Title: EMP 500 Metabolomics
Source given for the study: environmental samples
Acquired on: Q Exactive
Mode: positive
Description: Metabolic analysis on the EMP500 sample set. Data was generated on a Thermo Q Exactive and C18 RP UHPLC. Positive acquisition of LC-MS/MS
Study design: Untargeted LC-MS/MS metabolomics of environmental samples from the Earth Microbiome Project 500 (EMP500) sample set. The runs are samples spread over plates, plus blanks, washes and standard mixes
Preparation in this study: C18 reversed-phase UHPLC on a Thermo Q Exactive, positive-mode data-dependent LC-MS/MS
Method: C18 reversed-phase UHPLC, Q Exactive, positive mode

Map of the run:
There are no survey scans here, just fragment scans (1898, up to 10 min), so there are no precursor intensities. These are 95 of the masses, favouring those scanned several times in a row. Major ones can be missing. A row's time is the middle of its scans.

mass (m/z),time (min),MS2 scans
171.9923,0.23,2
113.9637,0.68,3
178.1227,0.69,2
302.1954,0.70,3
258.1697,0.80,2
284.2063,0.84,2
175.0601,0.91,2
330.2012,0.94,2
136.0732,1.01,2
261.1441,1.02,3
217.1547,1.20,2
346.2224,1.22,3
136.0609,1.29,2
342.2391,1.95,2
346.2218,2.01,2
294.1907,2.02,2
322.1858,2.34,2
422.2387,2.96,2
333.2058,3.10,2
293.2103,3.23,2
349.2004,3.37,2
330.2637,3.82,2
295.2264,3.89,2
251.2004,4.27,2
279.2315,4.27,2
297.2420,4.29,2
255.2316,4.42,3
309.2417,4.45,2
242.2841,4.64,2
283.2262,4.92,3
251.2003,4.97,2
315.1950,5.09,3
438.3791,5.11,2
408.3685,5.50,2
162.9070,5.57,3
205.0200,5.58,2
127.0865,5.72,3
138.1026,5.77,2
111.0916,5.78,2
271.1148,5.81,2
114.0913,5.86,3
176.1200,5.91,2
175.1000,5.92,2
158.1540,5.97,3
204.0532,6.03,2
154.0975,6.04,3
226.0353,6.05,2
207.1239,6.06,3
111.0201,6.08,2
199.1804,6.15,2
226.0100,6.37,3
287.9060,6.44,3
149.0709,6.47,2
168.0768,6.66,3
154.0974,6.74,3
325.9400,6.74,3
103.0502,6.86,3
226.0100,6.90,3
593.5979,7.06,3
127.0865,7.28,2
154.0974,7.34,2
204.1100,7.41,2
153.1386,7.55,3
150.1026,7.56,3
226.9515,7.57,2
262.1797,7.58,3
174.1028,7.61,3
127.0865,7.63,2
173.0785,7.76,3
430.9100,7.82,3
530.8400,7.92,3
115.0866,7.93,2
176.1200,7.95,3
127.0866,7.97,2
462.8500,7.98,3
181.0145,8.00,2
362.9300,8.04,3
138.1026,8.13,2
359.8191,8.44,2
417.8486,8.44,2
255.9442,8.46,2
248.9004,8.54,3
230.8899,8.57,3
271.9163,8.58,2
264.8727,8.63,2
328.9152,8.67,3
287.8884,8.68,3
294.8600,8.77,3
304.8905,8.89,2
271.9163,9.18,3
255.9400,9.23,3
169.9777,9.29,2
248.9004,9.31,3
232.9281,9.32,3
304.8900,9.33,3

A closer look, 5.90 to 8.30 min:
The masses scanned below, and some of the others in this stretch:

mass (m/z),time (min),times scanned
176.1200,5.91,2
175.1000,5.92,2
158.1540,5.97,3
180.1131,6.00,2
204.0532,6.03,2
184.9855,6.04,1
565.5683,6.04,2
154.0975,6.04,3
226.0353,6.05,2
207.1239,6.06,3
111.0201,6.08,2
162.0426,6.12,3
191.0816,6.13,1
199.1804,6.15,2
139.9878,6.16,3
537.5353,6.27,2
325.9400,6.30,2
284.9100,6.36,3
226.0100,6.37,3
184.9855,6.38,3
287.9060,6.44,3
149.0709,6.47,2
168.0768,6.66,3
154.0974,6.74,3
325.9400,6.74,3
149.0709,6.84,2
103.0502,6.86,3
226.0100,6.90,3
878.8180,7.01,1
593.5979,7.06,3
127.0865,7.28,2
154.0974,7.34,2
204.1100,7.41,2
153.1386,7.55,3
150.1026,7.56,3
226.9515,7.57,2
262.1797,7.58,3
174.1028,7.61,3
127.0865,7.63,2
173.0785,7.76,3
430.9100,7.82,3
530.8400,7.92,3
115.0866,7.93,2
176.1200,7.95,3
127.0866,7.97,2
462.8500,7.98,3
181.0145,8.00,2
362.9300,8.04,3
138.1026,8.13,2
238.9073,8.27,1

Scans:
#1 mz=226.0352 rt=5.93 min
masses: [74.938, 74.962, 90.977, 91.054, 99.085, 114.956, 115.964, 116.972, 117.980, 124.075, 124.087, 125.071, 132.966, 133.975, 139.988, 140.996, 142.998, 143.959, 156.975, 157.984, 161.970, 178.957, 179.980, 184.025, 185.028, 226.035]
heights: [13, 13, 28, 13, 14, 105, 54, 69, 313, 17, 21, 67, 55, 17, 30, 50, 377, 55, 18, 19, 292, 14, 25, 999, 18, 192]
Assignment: Likely inorganic or metal-containing ion. This scan alone may not settle the call.

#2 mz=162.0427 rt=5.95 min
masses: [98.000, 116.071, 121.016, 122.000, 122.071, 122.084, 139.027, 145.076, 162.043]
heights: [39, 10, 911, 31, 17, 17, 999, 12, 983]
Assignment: Reads as calcium adduct ion (CaC2H10N4O2+).

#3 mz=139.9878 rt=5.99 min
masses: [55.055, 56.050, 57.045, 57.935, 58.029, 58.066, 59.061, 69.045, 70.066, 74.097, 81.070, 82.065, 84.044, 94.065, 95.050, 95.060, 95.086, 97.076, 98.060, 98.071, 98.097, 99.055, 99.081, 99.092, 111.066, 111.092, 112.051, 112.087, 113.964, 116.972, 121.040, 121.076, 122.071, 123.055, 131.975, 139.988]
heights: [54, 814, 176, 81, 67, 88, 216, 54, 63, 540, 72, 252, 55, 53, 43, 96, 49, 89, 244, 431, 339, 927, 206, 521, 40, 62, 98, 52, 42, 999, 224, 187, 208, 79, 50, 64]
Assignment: Unknown.

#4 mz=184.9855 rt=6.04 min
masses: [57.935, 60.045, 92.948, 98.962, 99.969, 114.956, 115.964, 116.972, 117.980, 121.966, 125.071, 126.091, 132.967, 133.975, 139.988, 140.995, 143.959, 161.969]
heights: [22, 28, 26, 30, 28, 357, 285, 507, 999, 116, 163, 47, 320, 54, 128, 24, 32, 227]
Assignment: Likely inorganic or metal-containing ion.

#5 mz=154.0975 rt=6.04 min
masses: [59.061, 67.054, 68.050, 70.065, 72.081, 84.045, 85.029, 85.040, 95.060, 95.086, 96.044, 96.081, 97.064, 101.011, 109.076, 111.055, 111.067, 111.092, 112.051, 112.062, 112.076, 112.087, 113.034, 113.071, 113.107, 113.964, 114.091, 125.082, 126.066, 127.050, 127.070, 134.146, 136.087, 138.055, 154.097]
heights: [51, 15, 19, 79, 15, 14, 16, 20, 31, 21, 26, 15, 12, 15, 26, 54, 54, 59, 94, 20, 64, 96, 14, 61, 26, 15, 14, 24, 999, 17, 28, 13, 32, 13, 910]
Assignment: Likely formula C7H11N3O ([M+H]+, ion C7H12N3O+).
Peak formulas, by exact mass:
- 59.061 C2H7N2+ (loss of C5H5NO)
- 70.065 C4H8N+ (loss of C3H4N2O)
- 111.055 C5H7N2O+ (loss of C2H5N)
- 111.092 C6H11N2+ (loss of HNCO)
- 112.051 C4H6N3O+ (loss of C3H6)
- 112.076 C6H10NO+ (loss of CH2N2)
- 112.087 C5H10N3+ (loss of C2H2O)
- 113.071 C5H9N2O+ (loss of C2H3N)
- 126.066 C5H8N3O+ (loss of C2H4)
- 154.097 C7H12N3O+ (precursor)
Chance of each structure for C7H11N3O [M+H]+:
- N-Acetylhistamine, CC(=O)NCCc1c[nH]cn1: 23%
- none of these: 77%

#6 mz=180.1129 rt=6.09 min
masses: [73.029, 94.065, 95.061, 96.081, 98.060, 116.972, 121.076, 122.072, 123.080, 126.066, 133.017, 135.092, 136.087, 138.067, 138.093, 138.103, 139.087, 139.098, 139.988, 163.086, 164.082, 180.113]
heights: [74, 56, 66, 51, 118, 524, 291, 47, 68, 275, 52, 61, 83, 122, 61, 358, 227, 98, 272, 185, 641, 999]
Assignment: Tentative composition C9H14N3O+.
Peak formulas, by exact mass:
- 94.065 C6H8N+ (loss of C3H6N2O)
- 95.061 C5H7N2+ (loss of C4H7NO)
- 96.081 C6H10N+ (loss of C3H4N2O)
- 98.060 C5H8NO+ (loss of C4H6N2)
- 121.076 C7H9N2+ (loss of C2H5NO)
- 122.072 C6H8N3+ (loss of C3H6O)
- 126.066 C5H8N3O+ (loss of C4H6)
- 135.092 C8H11N2+ (loss of CH3NO)
- 136.087 C7H10N3+ (loss of C2H4O)
- 138.067 C6H8N3O+ (loss of C3H6)
- 138.103 C7H12N3+ (loss of C2H2O)
- 139.087 C7H11N2O+ (loss of C2H3N)
- 163.086 C9H11N2O+ (loss of NH3)
- 164.082 C8H10N3O+ (loss of CH4)
- 180.113 C9H14N3O+ (precursor)

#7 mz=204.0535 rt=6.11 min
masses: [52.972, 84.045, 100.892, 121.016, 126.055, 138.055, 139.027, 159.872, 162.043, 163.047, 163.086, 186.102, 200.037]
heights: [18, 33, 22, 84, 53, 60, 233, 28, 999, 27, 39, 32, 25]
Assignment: Likely formula C8H11N3O ([M+K]+, ion C8H11KN3O+). Likely class: Organonitrogen compounds. Another ion of the same compound would help confirm this.
Peak formulas, by exact mass:
- 121.016 C4H6KN2+ (loss of C4H5NO)
- 139.027 C4H8KN2O+ (loss of C4H3N)
- 162.043 C6H9KN3+ (loss of C2H2O)

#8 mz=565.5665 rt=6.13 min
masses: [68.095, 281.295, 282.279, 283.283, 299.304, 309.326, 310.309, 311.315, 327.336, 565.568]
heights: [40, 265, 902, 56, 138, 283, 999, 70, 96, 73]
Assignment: [M+H]+ of C36H72N2O2; probably N-[2-(hexadecanoylamino)ethyl]octadecanamide, CCCCCCCCCCCCCCCCCC(=O)NCCNC(=O)CCCCCCCCCCCCCCC or a near isomer. Likely class: Fatty Acyls.
Peak formulas, by exact mass:
- 281.295 C18H37N2+
- 282.279 C18H36NO+
- 309.326 C20H41N2+
- 310.309 C20H40NO+
- 327.336 C20H43N2O+
- 565.568 C36H73N2O2+ (precursor)

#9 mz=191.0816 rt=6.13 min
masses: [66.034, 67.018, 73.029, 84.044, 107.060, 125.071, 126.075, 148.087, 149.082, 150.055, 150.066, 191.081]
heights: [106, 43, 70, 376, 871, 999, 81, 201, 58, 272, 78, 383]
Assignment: Level 4: C10H10N2O2 | [M+H]+.
Peak formulas, by exact mass:
- 66.034 C4H4N+ (loss of C6H7NO2)
- 67.018 C4H3O+ (loss of C6H8N2O)
- 73.029 C3H5O2+ (loss of C7H6N2)
- 84.044 C4H6NO+ (loss of C6H5NO)
- 107.060 C6H7N2+ (loss of C4H4O2)
- 125.071 C6H9N2O+ (loss of C4H2O)
- 150.055 C8H8NO2+ (loss of C2H3N)
- 191.081 C10H11N2O2+ (precursor)

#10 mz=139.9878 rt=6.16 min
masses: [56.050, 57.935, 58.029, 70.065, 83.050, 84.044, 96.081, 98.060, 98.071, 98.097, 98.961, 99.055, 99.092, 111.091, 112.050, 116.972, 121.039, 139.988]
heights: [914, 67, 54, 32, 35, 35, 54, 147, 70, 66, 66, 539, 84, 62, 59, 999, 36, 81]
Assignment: Likely inorganic or metal-containing ion. This scan alone may not settle the call.

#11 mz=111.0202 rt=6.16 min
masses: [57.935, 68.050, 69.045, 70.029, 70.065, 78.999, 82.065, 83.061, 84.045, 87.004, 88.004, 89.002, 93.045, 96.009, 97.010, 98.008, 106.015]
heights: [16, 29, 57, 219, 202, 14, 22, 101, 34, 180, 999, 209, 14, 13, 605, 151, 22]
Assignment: No annotation.

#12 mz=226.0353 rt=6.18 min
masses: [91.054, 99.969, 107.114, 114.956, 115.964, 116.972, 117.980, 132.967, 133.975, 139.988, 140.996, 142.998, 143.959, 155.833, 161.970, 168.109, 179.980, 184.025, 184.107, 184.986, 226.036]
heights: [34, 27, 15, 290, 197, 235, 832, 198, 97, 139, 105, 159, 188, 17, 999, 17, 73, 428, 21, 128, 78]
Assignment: Likely inorganic or metal-containing ion.

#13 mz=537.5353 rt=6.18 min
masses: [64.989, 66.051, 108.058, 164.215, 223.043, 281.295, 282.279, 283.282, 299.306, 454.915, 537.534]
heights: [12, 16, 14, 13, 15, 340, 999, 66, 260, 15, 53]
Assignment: Tentatively N-[2-(hexadecanoylamino)ethyl]hexadecanamide, CCCCCCCCCCCCCCCC(=O)NCCNC(=O)CCCCCCCCCCCCCCC or a related isomer (C34H68N2O2, [M+H]+). Likely class: Fatty Acyls.
Peak formulas, by exact mass:
- 281.295 C18H37N2+
- 282.279 C18H36NO+
- 299.306 C18H39N2O+
- 537.534 C34H69N2O2+ (precursor)

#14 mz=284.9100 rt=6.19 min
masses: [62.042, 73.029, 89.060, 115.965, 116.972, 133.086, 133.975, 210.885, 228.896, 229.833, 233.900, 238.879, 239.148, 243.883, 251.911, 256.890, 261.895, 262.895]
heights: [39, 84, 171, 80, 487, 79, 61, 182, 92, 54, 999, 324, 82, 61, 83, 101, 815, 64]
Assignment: Likely inorganic or metal-containing ion.

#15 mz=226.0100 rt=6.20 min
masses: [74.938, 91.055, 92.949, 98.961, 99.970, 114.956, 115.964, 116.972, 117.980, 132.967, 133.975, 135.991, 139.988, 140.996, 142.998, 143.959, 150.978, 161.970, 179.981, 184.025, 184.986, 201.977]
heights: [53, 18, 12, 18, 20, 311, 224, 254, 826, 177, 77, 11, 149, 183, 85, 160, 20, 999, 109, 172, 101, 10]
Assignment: Likely inorganic or metal-containing ion.

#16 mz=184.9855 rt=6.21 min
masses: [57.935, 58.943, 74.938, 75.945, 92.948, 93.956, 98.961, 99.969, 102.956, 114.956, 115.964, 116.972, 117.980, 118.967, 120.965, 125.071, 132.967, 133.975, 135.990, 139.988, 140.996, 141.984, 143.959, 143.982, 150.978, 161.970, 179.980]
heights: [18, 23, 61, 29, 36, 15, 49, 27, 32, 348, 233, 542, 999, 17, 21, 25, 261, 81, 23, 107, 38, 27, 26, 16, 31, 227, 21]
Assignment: Likely inorganic or metal-containing ion.

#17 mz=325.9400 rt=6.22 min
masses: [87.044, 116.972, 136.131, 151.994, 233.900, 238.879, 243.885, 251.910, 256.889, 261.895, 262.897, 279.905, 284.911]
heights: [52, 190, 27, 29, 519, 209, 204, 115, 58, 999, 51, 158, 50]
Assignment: Likely inorganic or metal-containing ion.

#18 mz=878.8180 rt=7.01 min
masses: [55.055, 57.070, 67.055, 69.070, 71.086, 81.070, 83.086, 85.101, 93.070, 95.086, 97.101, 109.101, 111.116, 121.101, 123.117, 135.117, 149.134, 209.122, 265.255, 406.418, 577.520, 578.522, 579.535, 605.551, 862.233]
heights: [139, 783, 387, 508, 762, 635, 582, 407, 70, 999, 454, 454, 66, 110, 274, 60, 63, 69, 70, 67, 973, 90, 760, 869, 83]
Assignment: Lipid: TG 52:1 (C55H104O6, [M+NH4]+). Only the total of carbons and double bonds is known.
Peak formulas, by exact mass:
- 55.055 C4H7+
- 57.070 C4H9+
- 67.055 C5H7+
- 69.070 C5H9+
- 71.086 C5H11+
- 81.070 C6H9+
- 83.086 C6H11+
- 85.101 C6H13+
- 93.070 C7H9+
- 95.086 C7H11+
- 97.101 C7H13+
- 109.101 C8H13+
- 111.116 C8H15+
- 121.101 C9H13+
- 123.117 C9H15+
- 135.117 C10H15+
- 577.520 C37H69O4+
- 579.535 C37H71O4+
- 605.551 C39H73O4+

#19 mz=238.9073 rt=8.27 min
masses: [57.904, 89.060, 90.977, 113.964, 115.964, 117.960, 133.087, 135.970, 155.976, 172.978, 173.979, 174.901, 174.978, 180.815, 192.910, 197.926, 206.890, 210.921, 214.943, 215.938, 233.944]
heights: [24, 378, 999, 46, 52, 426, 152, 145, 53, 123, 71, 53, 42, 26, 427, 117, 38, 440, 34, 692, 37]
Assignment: Likely inorganic or metal-containing ion.

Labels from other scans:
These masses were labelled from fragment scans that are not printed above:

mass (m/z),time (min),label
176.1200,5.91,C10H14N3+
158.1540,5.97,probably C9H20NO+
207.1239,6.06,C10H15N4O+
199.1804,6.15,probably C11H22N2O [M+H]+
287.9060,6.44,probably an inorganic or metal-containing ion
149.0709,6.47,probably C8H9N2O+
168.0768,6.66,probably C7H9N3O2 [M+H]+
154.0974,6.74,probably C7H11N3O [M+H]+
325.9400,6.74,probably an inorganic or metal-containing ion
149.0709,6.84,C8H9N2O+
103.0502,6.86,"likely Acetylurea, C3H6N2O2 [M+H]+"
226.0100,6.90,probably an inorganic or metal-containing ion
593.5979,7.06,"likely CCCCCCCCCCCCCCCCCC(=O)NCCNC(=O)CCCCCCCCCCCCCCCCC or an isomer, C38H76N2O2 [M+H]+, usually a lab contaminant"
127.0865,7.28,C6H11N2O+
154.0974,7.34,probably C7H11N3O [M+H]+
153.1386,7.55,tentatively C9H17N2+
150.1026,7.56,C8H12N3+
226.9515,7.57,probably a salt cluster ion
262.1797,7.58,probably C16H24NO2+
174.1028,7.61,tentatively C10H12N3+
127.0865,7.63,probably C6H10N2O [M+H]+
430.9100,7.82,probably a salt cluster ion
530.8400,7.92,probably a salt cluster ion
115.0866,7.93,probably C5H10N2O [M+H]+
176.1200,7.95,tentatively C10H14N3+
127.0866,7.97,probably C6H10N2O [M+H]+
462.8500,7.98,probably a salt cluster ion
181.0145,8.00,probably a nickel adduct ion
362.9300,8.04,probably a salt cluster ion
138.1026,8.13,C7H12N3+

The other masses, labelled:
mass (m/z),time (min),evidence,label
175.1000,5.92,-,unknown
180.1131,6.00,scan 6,tentatively C9H14N3O+
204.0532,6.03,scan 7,probably C8H11N3O [M+K]+
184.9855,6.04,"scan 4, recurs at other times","probably an inorganic or metal-containing ion (perhaps background, or a peak's tail)"
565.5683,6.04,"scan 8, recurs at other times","likely N-[2-(hexadecanoylamino)ethyl]octadecanamide or an isomer, C36H72N2O2 [M+H]+, usually a lab contaminant (perhaps background, or a peak's tail)"
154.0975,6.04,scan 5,probably C7H11N3O [M+H]+
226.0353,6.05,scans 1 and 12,probably an inorganic or metal-containing ion
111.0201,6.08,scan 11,unknown
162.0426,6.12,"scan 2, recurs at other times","probably a calcium adduct ion (perhaps background, or a peak's tail)"
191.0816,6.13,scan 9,probably C10H10N2O2 [M+H]+
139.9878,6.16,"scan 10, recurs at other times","probably an inorganic or metal-containing ion (perhaps background, or a peak's tail)"
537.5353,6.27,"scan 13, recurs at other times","tentatively N-[2-(hexadecanoylamino)ethyl]hexadecanamide or an isomer, C34H68N2O2 [M+H]+, usually a lab contaminant (perhaps background, or a peak's tail)"
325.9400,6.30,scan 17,probably an inorganic or metal-containing ion
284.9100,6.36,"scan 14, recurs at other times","probably an inorganic or metal-containing ion (perhaps background, or a peak's tail)"
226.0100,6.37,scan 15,probably an inorganic or metal-containing ion
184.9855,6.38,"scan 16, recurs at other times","probably an inorganic or metal-containing ion (perhaps background, or a peak's tail)"
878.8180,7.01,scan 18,"TG 52:1, C55H104O6 [M+NH4]+"
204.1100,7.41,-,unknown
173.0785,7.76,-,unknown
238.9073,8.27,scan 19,probably an inorganic or metal-containing ion